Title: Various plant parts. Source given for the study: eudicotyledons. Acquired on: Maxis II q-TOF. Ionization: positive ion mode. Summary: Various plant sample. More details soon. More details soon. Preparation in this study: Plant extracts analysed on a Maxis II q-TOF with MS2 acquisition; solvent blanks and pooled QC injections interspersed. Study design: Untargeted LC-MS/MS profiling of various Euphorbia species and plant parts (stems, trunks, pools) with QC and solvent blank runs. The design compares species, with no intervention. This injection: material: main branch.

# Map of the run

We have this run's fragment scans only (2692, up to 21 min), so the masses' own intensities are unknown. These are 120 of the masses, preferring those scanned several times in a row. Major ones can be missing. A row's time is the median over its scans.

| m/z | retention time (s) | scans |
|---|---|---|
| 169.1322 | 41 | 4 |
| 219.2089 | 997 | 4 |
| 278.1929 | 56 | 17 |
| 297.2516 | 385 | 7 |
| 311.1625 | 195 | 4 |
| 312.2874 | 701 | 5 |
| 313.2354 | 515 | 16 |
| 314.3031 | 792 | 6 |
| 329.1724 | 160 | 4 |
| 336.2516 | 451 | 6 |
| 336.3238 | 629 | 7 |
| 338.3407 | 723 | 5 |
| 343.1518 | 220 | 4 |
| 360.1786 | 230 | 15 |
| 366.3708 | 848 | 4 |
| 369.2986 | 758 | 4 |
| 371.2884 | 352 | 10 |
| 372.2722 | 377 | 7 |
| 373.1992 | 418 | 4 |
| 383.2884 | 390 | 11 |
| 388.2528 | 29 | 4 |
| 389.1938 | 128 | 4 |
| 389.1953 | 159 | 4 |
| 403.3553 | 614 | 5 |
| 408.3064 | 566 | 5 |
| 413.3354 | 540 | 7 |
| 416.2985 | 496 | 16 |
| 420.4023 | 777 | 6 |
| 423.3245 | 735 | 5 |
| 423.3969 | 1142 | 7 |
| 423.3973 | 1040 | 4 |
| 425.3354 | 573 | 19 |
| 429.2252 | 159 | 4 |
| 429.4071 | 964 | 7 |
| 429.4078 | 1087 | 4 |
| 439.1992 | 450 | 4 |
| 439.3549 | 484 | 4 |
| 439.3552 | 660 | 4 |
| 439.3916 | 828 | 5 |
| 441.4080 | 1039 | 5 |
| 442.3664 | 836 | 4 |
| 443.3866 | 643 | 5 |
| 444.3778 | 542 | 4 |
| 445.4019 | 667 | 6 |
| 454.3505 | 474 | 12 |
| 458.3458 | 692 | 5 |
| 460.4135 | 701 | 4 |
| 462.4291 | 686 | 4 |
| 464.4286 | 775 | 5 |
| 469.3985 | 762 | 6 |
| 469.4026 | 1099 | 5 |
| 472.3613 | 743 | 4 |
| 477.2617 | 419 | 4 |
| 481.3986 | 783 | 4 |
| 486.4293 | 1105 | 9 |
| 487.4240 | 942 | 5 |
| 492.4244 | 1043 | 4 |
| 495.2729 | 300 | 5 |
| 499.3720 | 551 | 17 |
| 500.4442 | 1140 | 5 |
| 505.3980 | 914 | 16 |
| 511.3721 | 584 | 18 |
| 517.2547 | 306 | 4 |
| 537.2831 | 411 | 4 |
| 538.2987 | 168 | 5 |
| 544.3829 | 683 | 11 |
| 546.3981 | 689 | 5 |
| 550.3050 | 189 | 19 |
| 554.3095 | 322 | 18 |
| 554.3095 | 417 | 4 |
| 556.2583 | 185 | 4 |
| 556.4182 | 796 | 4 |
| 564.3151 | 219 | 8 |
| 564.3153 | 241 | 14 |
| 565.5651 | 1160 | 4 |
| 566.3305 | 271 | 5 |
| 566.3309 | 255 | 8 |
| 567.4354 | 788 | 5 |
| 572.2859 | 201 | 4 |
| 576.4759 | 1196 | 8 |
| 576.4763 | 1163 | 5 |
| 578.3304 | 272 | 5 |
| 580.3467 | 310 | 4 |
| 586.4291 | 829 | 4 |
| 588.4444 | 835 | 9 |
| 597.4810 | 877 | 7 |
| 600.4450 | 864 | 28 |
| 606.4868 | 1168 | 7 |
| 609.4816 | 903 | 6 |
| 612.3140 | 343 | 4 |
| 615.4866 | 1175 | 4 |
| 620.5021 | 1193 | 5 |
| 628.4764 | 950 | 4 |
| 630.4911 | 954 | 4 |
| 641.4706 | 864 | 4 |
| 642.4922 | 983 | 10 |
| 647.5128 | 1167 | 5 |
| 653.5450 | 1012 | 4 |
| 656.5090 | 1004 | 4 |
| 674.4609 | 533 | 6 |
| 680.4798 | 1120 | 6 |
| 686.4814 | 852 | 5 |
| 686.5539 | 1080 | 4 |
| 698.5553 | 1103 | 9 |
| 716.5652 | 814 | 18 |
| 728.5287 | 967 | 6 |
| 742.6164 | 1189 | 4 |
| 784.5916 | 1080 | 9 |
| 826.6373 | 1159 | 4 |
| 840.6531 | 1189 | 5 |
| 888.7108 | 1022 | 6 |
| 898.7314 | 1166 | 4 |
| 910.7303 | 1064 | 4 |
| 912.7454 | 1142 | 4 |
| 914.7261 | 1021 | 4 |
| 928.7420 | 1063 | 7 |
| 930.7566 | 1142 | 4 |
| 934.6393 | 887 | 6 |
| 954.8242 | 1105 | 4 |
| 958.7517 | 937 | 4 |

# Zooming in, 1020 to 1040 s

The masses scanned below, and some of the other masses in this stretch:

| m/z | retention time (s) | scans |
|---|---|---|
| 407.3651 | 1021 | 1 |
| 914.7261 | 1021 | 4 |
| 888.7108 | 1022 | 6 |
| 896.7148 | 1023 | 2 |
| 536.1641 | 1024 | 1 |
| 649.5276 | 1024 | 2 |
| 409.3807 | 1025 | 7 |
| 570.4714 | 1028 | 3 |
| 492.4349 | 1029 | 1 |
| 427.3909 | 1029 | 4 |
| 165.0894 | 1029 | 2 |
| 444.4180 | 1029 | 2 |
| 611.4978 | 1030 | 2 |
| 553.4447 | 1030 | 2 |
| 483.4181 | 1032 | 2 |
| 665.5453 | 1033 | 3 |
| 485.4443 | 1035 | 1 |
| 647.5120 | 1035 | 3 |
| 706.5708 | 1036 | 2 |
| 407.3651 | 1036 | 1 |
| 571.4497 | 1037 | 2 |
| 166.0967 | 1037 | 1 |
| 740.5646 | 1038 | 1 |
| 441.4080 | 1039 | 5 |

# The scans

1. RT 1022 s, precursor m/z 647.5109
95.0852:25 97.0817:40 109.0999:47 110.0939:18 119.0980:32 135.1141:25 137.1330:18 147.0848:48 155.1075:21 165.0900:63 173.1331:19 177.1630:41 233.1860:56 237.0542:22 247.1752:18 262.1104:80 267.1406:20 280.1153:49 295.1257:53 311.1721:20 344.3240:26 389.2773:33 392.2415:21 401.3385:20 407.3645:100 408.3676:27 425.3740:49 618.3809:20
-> Fragments with one fitting formula: 137.1330 C10H17+. Tentative formulas, best first: C35H72N2O6P+ 0.14. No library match.

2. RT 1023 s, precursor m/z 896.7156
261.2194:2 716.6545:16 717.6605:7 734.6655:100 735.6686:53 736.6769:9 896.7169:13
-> Mass differences fit C6H10O5 to 734.6655, C6H12O6 to 716.6545. No formula scored well. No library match.

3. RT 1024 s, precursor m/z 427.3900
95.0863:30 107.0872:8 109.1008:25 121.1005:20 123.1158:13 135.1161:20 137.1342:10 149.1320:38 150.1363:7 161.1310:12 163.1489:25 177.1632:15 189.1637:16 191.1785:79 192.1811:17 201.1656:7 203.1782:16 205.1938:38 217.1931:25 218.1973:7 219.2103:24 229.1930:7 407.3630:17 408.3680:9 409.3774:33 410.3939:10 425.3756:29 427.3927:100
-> Likely formula C30H50O ([M+H]+, ion C30H51O+). Estimated probability 0.85.
Peak assignments: 95.0863 C7H11+; 107.0872 C8H11+; 109.1008 C8H13+; 121.1005 C9H13+; 123.1158 C9H15+; 135.1161 C10H15+; 149.1320 C11H17+; 161.1310 C12H17+; 163.1489 C12H19+; 177.1632 C13H21+; 189.1637 C14H21+; 191.1785 C14H23+; 201.1656 C15H21+; 203.1782 C15H23+; 205.1938 C15H25+; 217.1931 C16H25+; 219.2103 C16H27+; 229.1930 C17H25+ loss of C13H26O; 409.3774 C30H49+ loss of H2O; 427.3927 C30H51O+ (precursor)

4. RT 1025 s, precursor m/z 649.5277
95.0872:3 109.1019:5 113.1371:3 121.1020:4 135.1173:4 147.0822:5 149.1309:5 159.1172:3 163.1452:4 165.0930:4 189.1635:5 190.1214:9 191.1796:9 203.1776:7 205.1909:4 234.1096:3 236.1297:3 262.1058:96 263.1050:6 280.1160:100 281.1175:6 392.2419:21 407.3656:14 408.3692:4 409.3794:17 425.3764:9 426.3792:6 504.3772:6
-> Tentative formulas, best first: C35H74N2O6P+ 0.12. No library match.

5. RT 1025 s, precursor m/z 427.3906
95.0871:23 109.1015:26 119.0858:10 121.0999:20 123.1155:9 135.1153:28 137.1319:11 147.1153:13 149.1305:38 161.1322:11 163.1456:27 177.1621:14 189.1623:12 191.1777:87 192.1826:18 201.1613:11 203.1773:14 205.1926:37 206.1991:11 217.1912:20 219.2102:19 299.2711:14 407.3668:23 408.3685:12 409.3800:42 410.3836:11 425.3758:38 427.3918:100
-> Ion formula C30H51O+; adduct and structure open. Estimated probability 1.00. Likely class: Prenol lipids.
Peak assignments: 95.0871 C7H11+; 109.1015 C8H13+; 119.0858 C9H11+; 121.0999 C9H13+; 123.1155 C9H15+; 135.1153 C10H15+; 137.1319 C10H17+; 147.1153 C11H15+; 149.1305 C11H17+; 161.1322 C12H17+; 177.1621 C13H21+; 189.1623 C14H21+; 191.1777 C14H23+; 201.1613 C15H21+; 203.1773 C15H23+; 205.1926 C15H25+; 219.2102 C16H27+; 299.2711 C22H35+ loss of C8H16O; 409.3800 C30H49+ loss of H2O; 427.3918 C30H51O+ (precursor)

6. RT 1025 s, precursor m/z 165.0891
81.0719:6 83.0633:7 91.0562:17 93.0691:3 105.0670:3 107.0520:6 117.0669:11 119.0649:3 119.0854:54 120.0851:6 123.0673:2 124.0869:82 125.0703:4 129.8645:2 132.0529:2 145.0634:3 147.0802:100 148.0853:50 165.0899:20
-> Tentative formulas, best first: C10H13O2+ 0.86. If right, neutral C10H12O2, [M+H]+. Under C10H13O2+: fragment formulas: 147.0802 C10H11O+, 119.0854 C9H11+. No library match.

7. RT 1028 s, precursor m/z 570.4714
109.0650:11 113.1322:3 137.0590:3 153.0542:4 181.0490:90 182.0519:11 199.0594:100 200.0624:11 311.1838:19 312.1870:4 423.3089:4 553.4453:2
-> Likely formula C33H60O6 ([M+NH4]+, ion C33H64NO6+). Estimated probability 0.83.
Ranked candidates for C33H60O6 [M+NH4]+: 16% tris(2-ethylhexyl) cyclohexane-1,2,4-tricarboxylate, CCCCC(CC)COC(=O)C1CCC(C(=O)OCC(CC)CCCC)C(C(=O)OCC(CC)CCCC)C1; 9% tris(2-ethylhexyl) cyclohexane-1,2,3-tricarboxylate, CCCCC(CC)COC(=O)C1CCCC(C(=O)OCC(CC)CCCC)C1C(=O)OCC(CC)CCCC; 7% tris(2-ethylhexyl) cyclohexane-1,3,5-tricarboxylate, CCCCC(CC)COC(=O)C1CC(C(=O)OCC(CC)CCCC)CC(C(=O)OCC(CC)CCCC)C1; 6% trioctyl cyclohexane-1,3,5-tricarboxylate, CCCCCCCCOC(=O)C1CC(C(=O)OCCCCCCCC)CC(C(=O)OCCCCCCCC)C1; 5% tris(6-methylheptyl) cyclohexane-1,2,3-tricarboxylate, CC(C)CCCCCOC(=O)C1CCCC(C(=O)OCCCCCC(C)C)C1C(=O)OCCCCCC(C)C; 57% something else
Peak assignments: 109.0650 C7H9O+; 181.0490 C9H9O4+; 199.0594 C9H11O5+; 311.1838 C17H27O5+

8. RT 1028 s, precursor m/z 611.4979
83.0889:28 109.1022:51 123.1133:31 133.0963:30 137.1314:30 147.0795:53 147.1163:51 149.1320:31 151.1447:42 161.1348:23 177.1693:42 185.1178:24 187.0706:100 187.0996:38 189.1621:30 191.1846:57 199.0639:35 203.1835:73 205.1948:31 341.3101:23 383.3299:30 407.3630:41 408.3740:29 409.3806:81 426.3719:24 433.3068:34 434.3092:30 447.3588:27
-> Fragments with one fitting formula: 109.1022 C8H13+. No formula scored well. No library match.

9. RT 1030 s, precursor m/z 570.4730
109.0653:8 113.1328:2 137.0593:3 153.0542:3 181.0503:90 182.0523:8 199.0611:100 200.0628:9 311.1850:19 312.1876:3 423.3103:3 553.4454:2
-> Likely formula C33H60O6 ([M+NH4]+, ion C33H64NO6+). Estimated probability 0.84.
Ranked candidates for C33H60O6 [M+NH4]+: 16% tris(2-ethylhexyl) cyclohexane-1,2,4-tricarboxylate, CCCCC(CC)COC(=O)C1CCC(C(=O)OCC(CC)CCCC)C(C(=O)OCC(CC)CCCC)C1; 10% tris(2-ethylhexyl) cyclohexane-1,2,3-tricarboxylate, CCCCC(CC)COC(=O)C1CCCC(C(=O)OCC(CC)CCCC)C1C(=O)OCC(CC)CCCC; 7% tris(2-ethylhexyl) cyclohexane-1,3,5-tricarboxylate, CCCCC(CC)COC(=O)C1CC(C(=O)OCC(CC)CCCC)CC(C(=O)OCC(CC)CCCC)C1; 5% trioctyl cyclohexane-1,3,5-tricarboxylate, CCCCCCCCOC(=O)C1CC(C(=O)OCCCCCCCC)CC(C(=O)OCCCCCCCC)C1; 4% tris(6-methylheptyl) cyclohexane-1,3,5-tricarboxylate, CC(C)CCCCCOC(=O)C1CC(C(=O)OCCCCCC(C)C)CC(C(=O)OCCCCCC(C)C)C1; 58% something else
Peak assignments: 109.0653 C7H9O+; 181.0503 C9H9O4+; 199.0611 C9H11O5+; 311.1850 C17H27O5+

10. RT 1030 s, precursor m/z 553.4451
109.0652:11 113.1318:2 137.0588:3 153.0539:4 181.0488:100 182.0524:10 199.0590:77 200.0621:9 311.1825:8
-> Appears at about the same time as scan 7, and the two masses fit one molecule, C33H60O6, as [M+NH4]+ there and [M+H]+ here. The ion is then C33H61O6+.
Ranked candidates for C33H60O6 [M+H]+: 13% tris(2-ethylhexyl) cyclohexane-1,2,4-tricarboxylate, CCCCC(CC)COC(=O)C1CCC(C(=O)OCC(CC)CCCC)C(C(=O)OCC(CC)CCCC)C1; 13% tris(2-ethylhexyl) cyclohexane-1,2,3-tricarboxylate, CCCCC(CC)COC(=O)C1CCCC(C(=O)OCC(CC)CCCC)C1C(=O)OCC(CC)CCCC; 6% trioctyl cyclohexane-1,3,5-tricarboxylate, CCCCCCCCOC(=O)C1CC(C(=O)OCCCCCCCC)CC(C(=O)OCCCCCCCC)C1; 4% tris(2-ethylhexyl) cyclohexane-1,3,5-tricarboxylate, CCCCC(CC)COC(=O)C1CC(C(=O)OCC(CC)CCCC)CC(C(=O)OCC(CC)CCCC)C1; 3% tris(6-methylheptyl) cyclohexane-1,3,5-tricarboxylate, CC(C)CCCCCOC(=O)C1CC(C(=O)OCCCCCC(C)C)CC(C(=O)OCCCCCC(C)C)C1; 61% something else
Peak assignments: 109.0652 C7H9O+; 153.0539 C8H9O3+; 181.0488 C9H9O4+; 199.0590 C9H11O5+; 311.1825 C17H27O5+

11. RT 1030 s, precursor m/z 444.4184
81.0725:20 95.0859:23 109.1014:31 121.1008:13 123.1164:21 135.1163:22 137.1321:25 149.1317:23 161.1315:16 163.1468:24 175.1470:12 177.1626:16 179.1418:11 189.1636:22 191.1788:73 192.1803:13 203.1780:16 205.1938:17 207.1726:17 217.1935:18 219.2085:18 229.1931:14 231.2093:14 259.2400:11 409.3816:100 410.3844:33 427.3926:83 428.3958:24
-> Likely formula C30H50O ([M+NH4]+, ion C30H54NO+). Estimated probability 0.88.
Peak assignments: 95.0859 C7H11+; 109.1014 C8H13+; 121.1008 C9H13+; 123.1164 C9H15+; 135.1163 C10H15+; 137.1321 C10H17+; 149.1317 C11H17+; 161.1315 C12H17+; 163.1468 C12H19+; 175.1470 C13H19+; 177.1626 C13H21+; 179.1418 C12H19O+; 189.1636 C14H21+; 191.1788 C14H23+; 203.1780 C15H23+; 205.1938 C15H25+; 207.1726 C14H23O+; 217.1935 C16H25+; 219.2085 C16H27+; 229.1931 C17H25+; 231.2093 C17H27+; 259.2400 C19H31+ loss of C11H23NO; 409.3816 C30H49+ loss of H2O + NH3; 427.3926 C30H51O+ loss of NH3

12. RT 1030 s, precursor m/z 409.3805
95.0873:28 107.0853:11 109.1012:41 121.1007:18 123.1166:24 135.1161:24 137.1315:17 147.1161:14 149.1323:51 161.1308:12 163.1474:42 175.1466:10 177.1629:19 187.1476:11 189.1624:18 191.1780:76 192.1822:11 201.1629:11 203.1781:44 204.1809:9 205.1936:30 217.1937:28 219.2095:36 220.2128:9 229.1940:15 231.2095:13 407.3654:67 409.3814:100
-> Ion formula C30H49+; adduct and structure open. Estimated probability 1.00.
Peak assignments: 107.0853 C8H11+; 109.1012 C8H13+; 121.1007 C9H13+; 123.1166 C9H15+; 135.1161 C10H15+; 137.1315 C10H17+; 147.1161 C11H15+; 149.1323 C11H17+; 161.1308 C12H17+; 163.1474 C12H19+; 175.1466 C13H19+; 177.1629 C13H21+; 187.1476 C14H19+; 189.1624 C14H21+; 191.1780 C14H23+; 201.1629 C15H21+; 203.1781 C15H23+; 205.1936 C15H25+; 217.1937 C16H25+ loss of C14H24; 219.2095 C16H27+ loss of C14H22; 229.1940 C17H25+ loss of C13H24; 231.2095 C17H27+ loss of C13H22; 409.3814 C30H49+ (precursor)

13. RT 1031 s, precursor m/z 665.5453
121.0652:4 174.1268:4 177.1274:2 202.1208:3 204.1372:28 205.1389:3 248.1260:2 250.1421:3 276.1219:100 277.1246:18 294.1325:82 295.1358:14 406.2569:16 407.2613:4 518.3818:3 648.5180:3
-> Best ion formula, uncertain: C39H73N2O6+. Estimated probability 0.51.
Peak assignments: 174.1268 C12H16N+; 204.1372 C13H18NO+; 276.1219 C15H18NO4+; 294.1325 C15H20NO5+

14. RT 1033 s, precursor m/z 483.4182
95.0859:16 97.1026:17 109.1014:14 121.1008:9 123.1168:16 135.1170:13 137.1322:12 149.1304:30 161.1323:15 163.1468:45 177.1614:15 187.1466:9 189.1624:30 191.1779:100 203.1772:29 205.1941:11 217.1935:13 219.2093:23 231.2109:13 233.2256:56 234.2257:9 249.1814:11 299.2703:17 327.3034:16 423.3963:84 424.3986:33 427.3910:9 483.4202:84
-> Likely formula C33H54O2 ([M+H]+, ion C33H55O2+). Estimated probability 0.91.
Peak assignments: 95.0859 C7H11+; 97.1026 C7H13+; 109.1014 C8H13+; 121.1008 C9H13+; 123.1168 C9H15+; 135.1170 C10H15+; 137.1322 C10H17+; 149.1304 C11H17+; 161.1323 C12H17+; 163.1468 C12H19+; 177.1614 C13H21+; 187.1466 C14H19+; 189.1624 C14H21+; 191.1779 C14H23+; 203.1772 C15H23+; 205.1941 C15H25+; 217.1935 C16H25+; 219.2093 C16H27+; 231.2109 C17H27+; 233.2256 C17H29+; 299.2703 C22H35+ loss of C11H20O2; 327.3034 C24H39+ loss of C9H16O2; 423.3963 C31H51+ loss of C2H4O2; 427.3910 C30H51O+ loss of C3H4O; 483.4202 C33H55O2+ (precursor)

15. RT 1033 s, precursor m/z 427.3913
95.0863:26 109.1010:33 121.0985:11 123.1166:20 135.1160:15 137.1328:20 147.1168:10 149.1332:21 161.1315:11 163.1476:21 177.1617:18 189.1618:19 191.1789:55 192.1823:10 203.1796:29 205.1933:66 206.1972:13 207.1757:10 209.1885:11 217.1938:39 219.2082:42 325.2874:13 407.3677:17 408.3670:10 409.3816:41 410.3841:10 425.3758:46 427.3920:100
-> Ion formula C30H51O+; adduct and structure open. Estimated probability 1.00. Likely class: Prenol lipids.
Peak assignments: 95.0863 C7H11+; 109.1010 C8H13+; 123.1166 C9H15+; 135.1160 C10H15+; 137.1328 C10H17+; 147.1168 C11H15+; 149.1332 C11H17+; 161.1315 C12H17+; 163.1476 C12H19+; 177.1617 C13H21+; 189.1618 C14H21+; 191.1789 C14H23+; 203.1796 C15H23+; 205.1933 C15H25+; 207.1757 C14H23O+; 209.1885 C14H25O+; 217.1938 C16H25+; 219.2082 C16H27+; 325.2874 C24H37+ loss of C6H14O; 409.3816 C30H49+ loss of H2O; 427.3920 C30H51O+ (precursor)

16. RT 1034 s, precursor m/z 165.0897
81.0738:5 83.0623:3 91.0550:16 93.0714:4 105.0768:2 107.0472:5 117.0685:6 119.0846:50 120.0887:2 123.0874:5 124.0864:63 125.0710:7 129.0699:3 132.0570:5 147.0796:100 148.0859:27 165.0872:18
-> Ion formula C10H13O2+; adduct and structure open. Estimated probability 0.96.
Peak assignments: 91.0550 C7H7+ loss of C3H6O2; 107.0472 C7H7O+ loss of C3H6O; 117.0685 C9H9+ loss of CH4O2; 119.0846 C9H11+ loss of CH2O2; 147.0796 C10H11O+ loss of H2O

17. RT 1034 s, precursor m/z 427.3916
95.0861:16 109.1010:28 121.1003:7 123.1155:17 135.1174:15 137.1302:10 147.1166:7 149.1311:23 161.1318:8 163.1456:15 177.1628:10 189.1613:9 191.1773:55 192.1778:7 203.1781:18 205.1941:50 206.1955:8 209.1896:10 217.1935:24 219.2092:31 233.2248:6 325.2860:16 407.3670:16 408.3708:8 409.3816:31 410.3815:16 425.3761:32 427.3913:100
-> Ion formula C30H51O+; adduct and structure open. Estimated probability 1.00.
Peak assignments: 95.0861 C7H11+; 109.1010 C8H13+; 121.1003 C9H13+; 123.1155 C9H15+; 135.1174 C10H15+; 147.1166 C11H15+; 149.1311 C11H17+; 161.1318 C12H17+; 177.1628 C13H21+; 189.1613 C14H21+; 191.1773 C14H23+; 203.1781 C15H23+; 205.1941 C15H25+; 209.1896 C14H25O+; 217.1935 C16H25+; 219.2092 C16H27+; 233.2248 C17H29+ loss of C13H22O; 325.2860 C24H37+ loss of C6H14O; 409.3816 C30H49+ loss of H2O; 427.3913 C30H51O+ (precursor)

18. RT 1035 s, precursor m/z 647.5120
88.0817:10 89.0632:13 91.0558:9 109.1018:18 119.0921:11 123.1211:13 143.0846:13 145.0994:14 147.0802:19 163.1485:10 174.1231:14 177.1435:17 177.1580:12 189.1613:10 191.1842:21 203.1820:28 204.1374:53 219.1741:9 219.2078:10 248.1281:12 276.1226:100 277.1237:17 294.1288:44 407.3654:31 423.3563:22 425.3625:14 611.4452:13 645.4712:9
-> Fragments with one fitting formula: 163.1485 C12H19+, 109.1018 C8H13+. No formula scored well. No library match.

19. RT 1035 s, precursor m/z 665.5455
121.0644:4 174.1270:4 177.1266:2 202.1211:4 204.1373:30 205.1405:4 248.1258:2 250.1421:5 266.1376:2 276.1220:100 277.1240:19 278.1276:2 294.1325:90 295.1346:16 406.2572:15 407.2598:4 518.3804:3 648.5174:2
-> Best ion formula, uncertain: C39H73N2O6+. Estimated probability 0.51.
Peak assignments: 174.1270 C12H16N+; 202.1211 C13H16NO+; 204.1373 C13H18NO+; 250.1421 C14H20NO3+; 276.1220 C15H18NO4+; 294.1325 C15H20NO5+

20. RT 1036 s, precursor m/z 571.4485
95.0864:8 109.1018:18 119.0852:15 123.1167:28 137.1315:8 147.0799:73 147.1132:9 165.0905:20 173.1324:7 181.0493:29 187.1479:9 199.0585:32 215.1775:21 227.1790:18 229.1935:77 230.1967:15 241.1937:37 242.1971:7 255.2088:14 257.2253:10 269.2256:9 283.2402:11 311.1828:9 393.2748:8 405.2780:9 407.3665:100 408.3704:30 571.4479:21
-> Best ion formula, uncertain: C40H59O2+. Estimated probability 0.63.
Peak assignments: 95.0864 C7H11+; 109.1018 C8H13+; 119.0852 C9H11+; 123.1167 C9H15+; 137.1315 C10H17+; 147.0799 C10H11O+; 165.0905 C10H13O2+; 173.1324 C13H17+; 187.1479 C14H19+; 215.1775 C16H23+; 227.1790 C17H23+; 229.1935 C17H25+; 241.1937 C18H25+; 255.2088 C19H27+; 257.2253 C19H29+; 269.2256 C20H29+; 283.2402 C21H31+; 393.2748 C27H37O2+ loss of C13H22; 405.2780 C28H37O2+ loss of C12H22; 407.3665 C30H47+ loss of C10H12O2; 571.4479 C40H59O2+ (precursor)

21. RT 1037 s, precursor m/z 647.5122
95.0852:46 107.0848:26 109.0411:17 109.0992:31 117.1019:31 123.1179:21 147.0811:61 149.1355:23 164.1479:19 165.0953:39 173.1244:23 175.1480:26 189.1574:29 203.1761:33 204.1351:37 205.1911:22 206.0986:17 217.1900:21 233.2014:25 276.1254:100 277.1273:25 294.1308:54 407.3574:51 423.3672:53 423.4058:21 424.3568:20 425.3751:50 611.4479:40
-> Fragments with one fitting formula: 123.1179 C9H15+, 117.1019 C5H13N2O+. No formula scored well. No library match.

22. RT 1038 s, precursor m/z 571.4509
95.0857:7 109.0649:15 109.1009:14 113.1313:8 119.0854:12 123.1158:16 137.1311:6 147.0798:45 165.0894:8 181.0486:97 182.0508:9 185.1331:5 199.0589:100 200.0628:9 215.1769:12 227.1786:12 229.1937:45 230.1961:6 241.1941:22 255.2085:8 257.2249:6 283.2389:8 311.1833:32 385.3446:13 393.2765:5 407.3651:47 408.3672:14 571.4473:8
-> Best ion formula, uncertain: C40H59O2+. Estimated probability 0.63.
Peak assignments: 95.0857 C7H11+; 109.0649 C7H9O+; 109.1009 C8H13+; 113.1313 C8H17+; 119.0854 C9H11+; 123.1158 C9H15+; 137.1311 C10H17+; 147.0798 C10H11O+; 165.0894 C10H13O2+; 185.1331 C14H17+; 215.1769 C16H23+; 227.1786 C17H23+; 229.1937 C17H25+; 241.1941 C18H25+; 255.2085 C19H27+; 257.2249 C19H29+; 283.2389 C21H31+; 385.3446 C27H45O+ loss of C13H14O; 393.2765 C27H37O2+ loss of C13H22; 407.3651 C30H47+ loss of C10H12O2; 571.4473 C40H59O2+ (precursor)

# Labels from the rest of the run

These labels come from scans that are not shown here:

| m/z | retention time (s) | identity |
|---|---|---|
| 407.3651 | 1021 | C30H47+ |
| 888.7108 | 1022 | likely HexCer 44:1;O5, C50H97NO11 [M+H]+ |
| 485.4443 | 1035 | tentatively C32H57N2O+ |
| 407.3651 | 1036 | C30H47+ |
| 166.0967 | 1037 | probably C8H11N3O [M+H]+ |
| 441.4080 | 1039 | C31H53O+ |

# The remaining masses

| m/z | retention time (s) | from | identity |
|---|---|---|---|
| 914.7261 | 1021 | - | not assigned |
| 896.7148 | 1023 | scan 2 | not assigned |
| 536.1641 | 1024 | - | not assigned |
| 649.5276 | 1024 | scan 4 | not assigned |
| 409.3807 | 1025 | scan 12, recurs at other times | C30H49+ (perhaps background, or a peak's tail) |
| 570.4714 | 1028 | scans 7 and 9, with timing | probably [M+NH4]+ of the molecule that gives 553.4447 (C33H60O6) |
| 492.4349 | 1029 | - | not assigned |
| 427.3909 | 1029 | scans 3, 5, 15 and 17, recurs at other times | probably C30H50O [M+H]+ (perhaps background, or a peak's tail) |
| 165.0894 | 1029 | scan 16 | C10H13O2+ |
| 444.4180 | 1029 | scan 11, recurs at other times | probably C30H50O [M+NH4]+ (perhaps background, or a peak's tail) |
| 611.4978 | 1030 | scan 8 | not assigned |
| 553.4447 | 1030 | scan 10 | probably C33H60O6 [M+H]+ |
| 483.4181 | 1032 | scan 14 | probably C33H54O2 [M+H]+ |
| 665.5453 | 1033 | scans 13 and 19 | tentatively C39H73N2O6+ |
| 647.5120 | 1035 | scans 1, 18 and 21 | not assigned |
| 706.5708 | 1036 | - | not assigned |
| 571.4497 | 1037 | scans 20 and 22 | tentatively C40H59O2+ |
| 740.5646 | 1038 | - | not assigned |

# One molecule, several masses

- At 1030 s, 2 masses probably come from one molecule, C33H60O6: 553.4447 [M+H]+ and 570.4714 [M+NH4]+.